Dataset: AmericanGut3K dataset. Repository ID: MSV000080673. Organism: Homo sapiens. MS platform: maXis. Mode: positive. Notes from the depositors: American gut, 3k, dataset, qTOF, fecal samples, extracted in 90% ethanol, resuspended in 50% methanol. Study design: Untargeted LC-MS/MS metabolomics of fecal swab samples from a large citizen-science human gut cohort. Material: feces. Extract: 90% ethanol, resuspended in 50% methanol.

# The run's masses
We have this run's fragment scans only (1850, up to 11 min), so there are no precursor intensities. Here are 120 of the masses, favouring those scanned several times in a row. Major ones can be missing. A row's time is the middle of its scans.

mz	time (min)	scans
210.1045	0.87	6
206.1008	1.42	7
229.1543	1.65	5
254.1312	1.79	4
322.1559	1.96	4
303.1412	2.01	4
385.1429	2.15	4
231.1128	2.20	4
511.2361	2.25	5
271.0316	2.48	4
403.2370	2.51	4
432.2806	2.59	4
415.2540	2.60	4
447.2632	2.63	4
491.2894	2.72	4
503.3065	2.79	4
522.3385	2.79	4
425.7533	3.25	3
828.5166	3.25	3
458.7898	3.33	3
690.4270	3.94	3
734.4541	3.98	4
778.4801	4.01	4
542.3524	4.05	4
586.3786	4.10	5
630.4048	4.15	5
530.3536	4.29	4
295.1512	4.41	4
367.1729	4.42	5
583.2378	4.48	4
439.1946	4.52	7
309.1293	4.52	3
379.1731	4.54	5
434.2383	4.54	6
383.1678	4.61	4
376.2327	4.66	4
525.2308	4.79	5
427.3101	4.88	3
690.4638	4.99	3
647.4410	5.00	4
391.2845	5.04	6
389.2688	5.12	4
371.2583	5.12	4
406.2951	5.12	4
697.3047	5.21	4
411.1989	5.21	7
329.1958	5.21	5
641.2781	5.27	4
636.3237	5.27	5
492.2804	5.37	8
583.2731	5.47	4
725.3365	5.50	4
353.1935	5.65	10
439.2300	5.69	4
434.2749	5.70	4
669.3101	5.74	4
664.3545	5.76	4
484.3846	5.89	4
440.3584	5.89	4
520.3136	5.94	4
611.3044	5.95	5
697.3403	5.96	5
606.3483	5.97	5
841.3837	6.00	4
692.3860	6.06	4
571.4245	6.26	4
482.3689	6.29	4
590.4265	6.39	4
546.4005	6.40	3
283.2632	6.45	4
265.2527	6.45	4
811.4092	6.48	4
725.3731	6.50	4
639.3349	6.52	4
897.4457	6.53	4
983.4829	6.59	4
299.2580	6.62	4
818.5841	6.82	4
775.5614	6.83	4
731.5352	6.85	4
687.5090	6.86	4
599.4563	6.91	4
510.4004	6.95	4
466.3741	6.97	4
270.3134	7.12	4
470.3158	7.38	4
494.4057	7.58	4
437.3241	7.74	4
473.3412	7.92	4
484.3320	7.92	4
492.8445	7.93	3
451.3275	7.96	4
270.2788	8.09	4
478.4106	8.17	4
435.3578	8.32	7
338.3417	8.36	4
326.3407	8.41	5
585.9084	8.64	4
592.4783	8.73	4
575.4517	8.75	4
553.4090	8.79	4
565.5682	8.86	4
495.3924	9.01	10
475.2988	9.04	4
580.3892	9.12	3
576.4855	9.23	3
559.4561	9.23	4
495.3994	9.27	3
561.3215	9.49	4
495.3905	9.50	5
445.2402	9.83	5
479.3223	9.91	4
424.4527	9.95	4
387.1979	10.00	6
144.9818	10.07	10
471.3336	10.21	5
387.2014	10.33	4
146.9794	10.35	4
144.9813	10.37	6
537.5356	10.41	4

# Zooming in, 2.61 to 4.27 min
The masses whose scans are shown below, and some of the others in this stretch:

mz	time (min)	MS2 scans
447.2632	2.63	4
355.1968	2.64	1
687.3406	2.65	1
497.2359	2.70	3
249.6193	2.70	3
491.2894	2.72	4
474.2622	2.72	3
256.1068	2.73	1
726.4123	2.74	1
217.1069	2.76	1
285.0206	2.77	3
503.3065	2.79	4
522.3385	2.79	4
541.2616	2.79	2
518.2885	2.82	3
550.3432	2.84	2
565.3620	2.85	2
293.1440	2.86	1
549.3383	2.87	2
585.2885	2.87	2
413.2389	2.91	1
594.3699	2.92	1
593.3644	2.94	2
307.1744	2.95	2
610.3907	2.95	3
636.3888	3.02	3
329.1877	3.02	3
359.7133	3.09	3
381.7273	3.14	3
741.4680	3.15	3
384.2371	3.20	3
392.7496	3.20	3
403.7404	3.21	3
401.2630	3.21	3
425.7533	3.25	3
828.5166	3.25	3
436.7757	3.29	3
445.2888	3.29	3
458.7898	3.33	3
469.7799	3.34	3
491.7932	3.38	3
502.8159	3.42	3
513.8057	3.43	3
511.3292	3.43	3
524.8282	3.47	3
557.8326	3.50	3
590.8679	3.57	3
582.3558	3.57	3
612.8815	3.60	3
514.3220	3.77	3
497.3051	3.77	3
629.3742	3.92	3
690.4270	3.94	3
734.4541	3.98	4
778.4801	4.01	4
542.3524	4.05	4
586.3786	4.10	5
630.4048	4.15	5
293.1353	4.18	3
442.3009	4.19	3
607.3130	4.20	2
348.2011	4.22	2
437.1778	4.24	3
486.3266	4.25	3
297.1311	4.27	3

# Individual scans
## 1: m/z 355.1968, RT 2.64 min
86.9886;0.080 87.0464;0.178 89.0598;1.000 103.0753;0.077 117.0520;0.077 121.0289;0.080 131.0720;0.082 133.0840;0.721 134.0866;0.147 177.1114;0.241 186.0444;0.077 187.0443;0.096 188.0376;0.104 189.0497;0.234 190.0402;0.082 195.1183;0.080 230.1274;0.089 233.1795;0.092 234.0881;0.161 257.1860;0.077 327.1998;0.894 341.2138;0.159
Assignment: Ion C15H31O9+, likely [M+H]+ of C15H30O9; structure open.
Possible structures for C15H30O9 [M+H]+ (probability):
O=C(O)CCOCCOCCOCCOCCOCCOCCO 0.39
COC(=O)COCCOCCOCCOCCOCCOCCO 0.12
something else 0.49
Peak assignments:
327.1998: C14H31O8+ loss of CO
187.0443: C4H11O8+
121.0289: C7H5O2+
103.0753: C5H11O2+
89.0598: C4H9O2+

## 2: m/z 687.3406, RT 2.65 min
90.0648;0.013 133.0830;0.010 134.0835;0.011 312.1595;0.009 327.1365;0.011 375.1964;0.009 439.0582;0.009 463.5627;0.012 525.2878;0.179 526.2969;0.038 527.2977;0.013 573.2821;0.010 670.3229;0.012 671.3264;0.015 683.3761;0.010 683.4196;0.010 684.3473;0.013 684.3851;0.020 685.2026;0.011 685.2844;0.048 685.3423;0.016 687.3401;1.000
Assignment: Ion C28H56NaO17+, likely [M+Na]+ of C28H56O17; structure open. A better scan would help confirm this.
Possible structures for C28H56O17 [M+Na]+ (probability):
OCCOCCOCCOCCOCCOCCOCCOCCOCCOCCOCCOC1OC(CO)C(O)C(O)C1O (in silico) 0.13
something else 0.87
Peak assignments:
687.3401: precursor
525.2878: C22H46NaO12+

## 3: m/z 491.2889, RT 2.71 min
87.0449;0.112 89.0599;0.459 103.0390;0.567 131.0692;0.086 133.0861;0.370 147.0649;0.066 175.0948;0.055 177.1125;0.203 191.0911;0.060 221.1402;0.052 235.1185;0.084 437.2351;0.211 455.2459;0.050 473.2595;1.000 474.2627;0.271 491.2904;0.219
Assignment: Best ion formula, uncertain: C28H44O5P+. This spectrum alone may not be enough to confirm it.

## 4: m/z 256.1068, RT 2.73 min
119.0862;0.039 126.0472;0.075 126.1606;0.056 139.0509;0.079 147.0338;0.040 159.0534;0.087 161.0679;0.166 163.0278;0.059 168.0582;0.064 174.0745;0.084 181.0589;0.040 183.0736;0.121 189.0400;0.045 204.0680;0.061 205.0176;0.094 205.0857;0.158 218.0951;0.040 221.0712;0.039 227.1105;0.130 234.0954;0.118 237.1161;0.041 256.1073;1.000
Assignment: Small ions: 119.0862 C9H11+.

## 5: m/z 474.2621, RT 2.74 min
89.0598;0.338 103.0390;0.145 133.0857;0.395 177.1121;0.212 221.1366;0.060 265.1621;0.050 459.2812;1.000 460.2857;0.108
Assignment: Small ions: 103.0390 C4H7O3+, 89.0598 C4H9O2+. Commonly read as 89.0598 (polyethylene glycol unit), though other structures fit.

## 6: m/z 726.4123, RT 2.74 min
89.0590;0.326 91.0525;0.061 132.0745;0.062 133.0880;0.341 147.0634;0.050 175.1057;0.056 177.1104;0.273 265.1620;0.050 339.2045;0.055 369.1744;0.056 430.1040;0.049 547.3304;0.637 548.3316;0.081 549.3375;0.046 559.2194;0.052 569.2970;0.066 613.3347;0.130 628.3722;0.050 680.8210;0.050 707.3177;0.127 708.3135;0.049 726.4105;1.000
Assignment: Ion formula C30H64NO18+; adduct and structure open. Likely class: Organooxygen compounds. A better scan would help confirm this.
Peak assignments:
726.4105: precursor
547.3304: C24H51O13+
430.1040: C10H24NO17+
369.1744: C15H29O10+
89.0590: C4H9O2+

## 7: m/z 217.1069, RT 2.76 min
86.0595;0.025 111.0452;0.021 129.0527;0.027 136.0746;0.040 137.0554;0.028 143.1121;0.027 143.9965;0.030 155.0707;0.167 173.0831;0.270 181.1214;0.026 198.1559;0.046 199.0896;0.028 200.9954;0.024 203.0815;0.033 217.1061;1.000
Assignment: Ion formula C10H17O5+; adduct and structure open. A better scan would help confirm this.

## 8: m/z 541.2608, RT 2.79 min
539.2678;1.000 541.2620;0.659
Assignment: Best ion formula, uncertain: C22H46KO12+. Another ion of the same compound would help confirm this. Some main peaks are unassigned, so the spectrum may be mixed.

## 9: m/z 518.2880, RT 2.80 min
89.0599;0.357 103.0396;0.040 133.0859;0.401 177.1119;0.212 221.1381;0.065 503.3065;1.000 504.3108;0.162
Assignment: Small ions: 89.0599 C4H9O2+. Commonly read as 89.0599 (polyethylene glycol unit), though other structures fit.

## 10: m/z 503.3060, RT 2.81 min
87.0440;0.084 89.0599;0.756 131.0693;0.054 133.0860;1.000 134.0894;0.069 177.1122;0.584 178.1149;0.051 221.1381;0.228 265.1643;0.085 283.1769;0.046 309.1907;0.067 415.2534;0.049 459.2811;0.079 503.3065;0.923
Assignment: C22H46O12, seen as [M+H]+. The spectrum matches undecaethylene glycol, OCCOCCOCCOCCOCCOCCOCCOCCOCCOCCOCCO (MSI level 2). Compound class: Organic oxygen compounds / Organooxygen compounds.
Peak assignments:
503.3065: precursor
459.2811: C20H43O11+ loss of C2H4O
265.1643: C12H25O6+
221.1381: C10H21O5+
131.0693: C6H11O3+
89.0599: C4H9O2+
87.0440: C4H7O2+

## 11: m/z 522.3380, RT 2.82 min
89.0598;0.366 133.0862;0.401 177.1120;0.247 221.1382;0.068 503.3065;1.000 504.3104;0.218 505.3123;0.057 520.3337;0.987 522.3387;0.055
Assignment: Small ions: 89.0598 C4H9O2+. Commonly read as 89.0598 (polyethylene glycol unit), though other structures fit.

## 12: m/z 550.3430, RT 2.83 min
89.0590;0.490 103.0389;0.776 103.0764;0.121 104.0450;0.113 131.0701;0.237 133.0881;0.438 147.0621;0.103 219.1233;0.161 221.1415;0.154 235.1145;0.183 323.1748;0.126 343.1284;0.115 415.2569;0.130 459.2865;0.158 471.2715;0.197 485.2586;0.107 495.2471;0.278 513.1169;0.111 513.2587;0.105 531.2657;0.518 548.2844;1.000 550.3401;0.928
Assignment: Best ion formula, uncertain: C23H52NO13+.

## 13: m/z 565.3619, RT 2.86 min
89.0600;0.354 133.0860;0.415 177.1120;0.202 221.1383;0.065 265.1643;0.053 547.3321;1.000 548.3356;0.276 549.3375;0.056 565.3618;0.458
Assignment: Small ions: 89.0600 C4H9O2+. Commonly read as 89.0600 (polyethylene glycol unit), though other structures fit.

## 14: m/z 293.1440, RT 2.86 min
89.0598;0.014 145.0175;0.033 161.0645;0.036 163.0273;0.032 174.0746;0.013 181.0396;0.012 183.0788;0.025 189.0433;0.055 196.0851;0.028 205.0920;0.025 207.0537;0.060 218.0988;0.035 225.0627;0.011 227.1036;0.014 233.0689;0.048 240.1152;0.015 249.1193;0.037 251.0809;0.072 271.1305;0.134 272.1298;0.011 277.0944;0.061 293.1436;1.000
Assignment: Reads as calcium adduct ion (CaC15H25O3+).

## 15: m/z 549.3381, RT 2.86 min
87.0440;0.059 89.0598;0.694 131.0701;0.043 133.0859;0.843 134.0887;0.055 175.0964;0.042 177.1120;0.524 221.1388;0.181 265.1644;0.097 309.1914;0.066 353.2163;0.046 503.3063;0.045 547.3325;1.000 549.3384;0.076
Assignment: Small ions: 89.0598 C4H9O2+, 87.0440 C4H7O2+. Commonly read as 89.0598 (polyethylene glycol unit), though other structures fit.

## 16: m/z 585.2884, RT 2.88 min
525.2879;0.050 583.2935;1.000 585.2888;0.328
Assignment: Best ion formula, uncertain: C24H50KO13+. A better scan would help confirm this. Some main peaks are unassigned, so the spectrum may be mixed.

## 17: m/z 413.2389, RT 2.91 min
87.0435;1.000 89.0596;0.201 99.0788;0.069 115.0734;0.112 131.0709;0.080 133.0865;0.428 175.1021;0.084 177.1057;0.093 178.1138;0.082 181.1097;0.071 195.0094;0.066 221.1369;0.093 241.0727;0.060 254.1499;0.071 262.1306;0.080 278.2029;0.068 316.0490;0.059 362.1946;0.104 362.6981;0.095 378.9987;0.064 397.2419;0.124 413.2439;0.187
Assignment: Best ion formula, uncertain: C18H37O10+.
Peak assignments:
221.1369: C10H21O5+
131.0709: C6H11O3+
89.0596: C4H9O2+
87.0435: C4H7O2+

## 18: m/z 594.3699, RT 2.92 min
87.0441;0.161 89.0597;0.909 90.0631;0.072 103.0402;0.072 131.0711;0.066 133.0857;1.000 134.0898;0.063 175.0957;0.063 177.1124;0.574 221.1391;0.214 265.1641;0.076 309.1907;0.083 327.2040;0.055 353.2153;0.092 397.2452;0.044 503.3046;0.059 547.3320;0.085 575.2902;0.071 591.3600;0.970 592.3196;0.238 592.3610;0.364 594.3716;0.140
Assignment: Ion C25H56NO14+, likely [M+NH4]+ of C25H52O14; structure open. Likely class: Organooxygen compounds.
Possible structures for C25H52O14 [M+NH4]+ (probability):
OCCOCCOCCOCCOCCOCCOCCOCCOCCOCCOCCOCCOCO (in silico) 0.08
OCCOCCOCCOCCOCCOCCOCCOCCOCCOCCOCCOCC(O)CO (in silico) 0.05
something else 0.87
Peak assignments:
594.3716: precursor
547.3320: C24H51O13+ loss of CH5NO
503.3046: C22H47O12+ loss of C3H9NO2
309.1907: C14H29O7+
265.1641: C12H25O6+
221.1391: C10H21O5+
175.0957: C8H15O4+
89.0597: C4H9O2+
87.0441: C4H7O2+

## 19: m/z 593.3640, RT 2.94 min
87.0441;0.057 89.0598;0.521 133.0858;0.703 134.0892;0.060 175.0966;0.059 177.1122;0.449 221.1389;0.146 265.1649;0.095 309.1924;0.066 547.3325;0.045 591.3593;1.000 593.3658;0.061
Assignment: Small ions: 89.0598 C4H9O2+, 87.0441 C4H7O2+. Commonly read as 89.0598 (polyethylene glycol unit), though other structures fit.

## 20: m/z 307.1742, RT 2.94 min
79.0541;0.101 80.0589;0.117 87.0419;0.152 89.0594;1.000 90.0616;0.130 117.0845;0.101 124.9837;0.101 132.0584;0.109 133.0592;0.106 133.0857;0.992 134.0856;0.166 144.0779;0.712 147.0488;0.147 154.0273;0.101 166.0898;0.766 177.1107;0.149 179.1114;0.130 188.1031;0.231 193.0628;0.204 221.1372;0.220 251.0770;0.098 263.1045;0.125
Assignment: Small ions: 89.0594 C4H9O2+, 79.0541 C6H7+. Commonly read as 89.0594 (polyethylene glycol unit), though other structures fit.

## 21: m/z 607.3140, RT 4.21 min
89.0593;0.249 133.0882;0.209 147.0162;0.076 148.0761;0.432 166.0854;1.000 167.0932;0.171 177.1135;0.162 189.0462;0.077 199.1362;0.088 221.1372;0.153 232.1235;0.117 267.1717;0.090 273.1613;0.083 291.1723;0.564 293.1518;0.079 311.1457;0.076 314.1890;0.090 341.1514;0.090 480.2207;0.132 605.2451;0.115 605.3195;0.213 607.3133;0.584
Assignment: Ion C33H43N4O7+, likely [M+H]+ of C33H42N4O7; structure open. A better scan would help confirm this.
Peak assignments:
607.3133: precursor
314.1890: C23H24N+
232.1235: C18H16+•
167.0932: C7H11N4O+
166.0854: C9H12NO2+
148.0761: C9H10NO+

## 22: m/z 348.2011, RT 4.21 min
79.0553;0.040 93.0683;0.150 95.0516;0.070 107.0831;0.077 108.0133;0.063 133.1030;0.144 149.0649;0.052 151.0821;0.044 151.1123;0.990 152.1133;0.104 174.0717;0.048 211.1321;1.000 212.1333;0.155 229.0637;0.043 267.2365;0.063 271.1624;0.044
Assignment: Ion formula C16H30NO7+; adduct and structure open. A better scan would help confirm this.
Peak assignments:
211.1321: C12H19O3+
151.1123: C10H15O+

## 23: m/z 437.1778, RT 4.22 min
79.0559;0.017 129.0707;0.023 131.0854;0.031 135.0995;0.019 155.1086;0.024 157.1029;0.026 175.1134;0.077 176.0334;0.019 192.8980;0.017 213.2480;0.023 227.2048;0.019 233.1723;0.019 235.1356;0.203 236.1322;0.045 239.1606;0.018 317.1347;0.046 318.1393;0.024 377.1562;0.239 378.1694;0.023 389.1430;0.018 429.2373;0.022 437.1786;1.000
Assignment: Ion formula C20H30NaO9+; adduct and structure open. A better scan would help confirm this.

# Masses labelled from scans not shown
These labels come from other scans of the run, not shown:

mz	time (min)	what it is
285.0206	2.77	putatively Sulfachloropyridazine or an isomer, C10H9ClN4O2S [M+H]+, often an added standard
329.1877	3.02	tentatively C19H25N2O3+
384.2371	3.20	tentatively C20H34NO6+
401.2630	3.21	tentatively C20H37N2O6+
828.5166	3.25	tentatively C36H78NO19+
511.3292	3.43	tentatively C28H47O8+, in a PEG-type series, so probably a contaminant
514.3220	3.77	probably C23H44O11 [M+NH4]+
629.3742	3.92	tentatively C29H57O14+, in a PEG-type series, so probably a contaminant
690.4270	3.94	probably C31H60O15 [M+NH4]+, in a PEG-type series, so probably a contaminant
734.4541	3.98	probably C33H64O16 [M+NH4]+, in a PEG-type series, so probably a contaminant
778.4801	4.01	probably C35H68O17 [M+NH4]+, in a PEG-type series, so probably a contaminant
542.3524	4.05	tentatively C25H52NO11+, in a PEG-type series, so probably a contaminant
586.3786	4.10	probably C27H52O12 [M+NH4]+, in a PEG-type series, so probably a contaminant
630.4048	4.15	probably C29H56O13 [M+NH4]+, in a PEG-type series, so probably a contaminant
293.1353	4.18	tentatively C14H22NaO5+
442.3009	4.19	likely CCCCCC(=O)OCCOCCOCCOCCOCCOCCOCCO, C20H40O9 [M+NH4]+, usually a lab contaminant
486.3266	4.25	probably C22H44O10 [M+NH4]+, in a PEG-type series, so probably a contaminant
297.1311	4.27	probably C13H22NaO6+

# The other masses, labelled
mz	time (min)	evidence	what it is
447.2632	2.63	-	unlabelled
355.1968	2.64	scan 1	probably C15H30O9 [M+H]+
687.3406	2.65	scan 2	probably C28H56O17 [M+Na]+
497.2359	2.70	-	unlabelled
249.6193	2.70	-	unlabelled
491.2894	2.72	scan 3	tentatively C28H44O5P+
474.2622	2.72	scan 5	unlabelled
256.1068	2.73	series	likely an ethoxylated polymer, in a series with steps of C2H4O
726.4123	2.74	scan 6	probably C30H64NO18+
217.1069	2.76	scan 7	probably C10H17O5+
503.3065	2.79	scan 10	putatively undecaethylene glycol, C22H46O12 [M+H]+, usually a lab contaminant
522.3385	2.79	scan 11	unlabelled
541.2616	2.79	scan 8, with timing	probably [M+K]+ of the molecule that gives 503.3065 (putatively undecaethylene glycol), usually a lab contaminant
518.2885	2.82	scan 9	unlabelled
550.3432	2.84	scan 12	tentatively C23H52NO13+
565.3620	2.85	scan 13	unlabelled
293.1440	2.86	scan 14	probably a calcium adduct ion
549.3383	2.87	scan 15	unlabelled
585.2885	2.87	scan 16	tentatively C24H50KO13+ (the spectrum may be mixed)
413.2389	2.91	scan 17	tentatively C18H37O10+
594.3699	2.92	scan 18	probably C25H52O14 [M+NH4]+
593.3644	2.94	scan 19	unlabelled
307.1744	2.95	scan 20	unlabelled
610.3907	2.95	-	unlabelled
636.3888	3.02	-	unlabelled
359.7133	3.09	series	likely an ethoxylated polymer, in a series with steps of C2H4O
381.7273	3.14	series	likely an ethoxylated polymer, in a series with steps of C2H4O
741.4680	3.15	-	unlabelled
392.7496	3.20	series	likely an ethoxylated polymer, in a series with steps of C2H4O
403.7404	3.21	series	likely an ethoxylated polymer, in a series with steps of C2H4O
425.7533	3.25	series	likely an ethoxylated polymer, in a series with steps of C2H4O
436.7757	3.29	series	likely an ethoxylated polymer, in a series with steps of C2H4O
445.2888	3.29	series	likely an ethoxylated polymer, in a series with steps of C2H4O
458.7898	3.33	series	likely an ethoxylated polymer, in a series with steps of C2H4O
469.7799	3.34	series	likely an ethoxylated polymer, in a series with steps of C2H4O
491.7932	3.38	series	likely an ethoxylated polymer, in a series with steps of C2H4O
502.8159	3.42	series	likely an ethoxylated polymer, in a series with steps of C2H4O
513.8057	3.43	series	likely an ethoxylated polymer, in a series with steps of C2H4O
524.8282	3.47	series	likely an ethoxylated polymer, in a series with steps of C2H4O
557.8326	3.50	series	likely an ethoxylated polymer, in a series with steps of C2H4O
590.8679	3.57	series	likely an ethoxylated polymer, in a series with steps of C2H4O
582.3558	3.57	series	likely an ethoxylated polymer, in a series with steps of C2H4O
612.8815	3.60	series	likely an ethoxylated polymer, in a series with steps of C2H4O
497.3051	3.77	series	likely an ethoxylated polymer, in a series with steps of C2H4O
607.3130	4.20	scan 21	probably C33H42N4O7 [M+H]+
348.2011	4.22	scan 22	probably C16H30NO7+
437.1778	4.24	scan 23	probably C20H30NaO9+

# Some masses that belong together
- At 2.79 min, 2 masses probably come from one molecule, putatively undecaethylene glycol (C22H46O12), usually a lab contaminant: 503.3065 [M+H]+ and 541.2616 [M+K]+.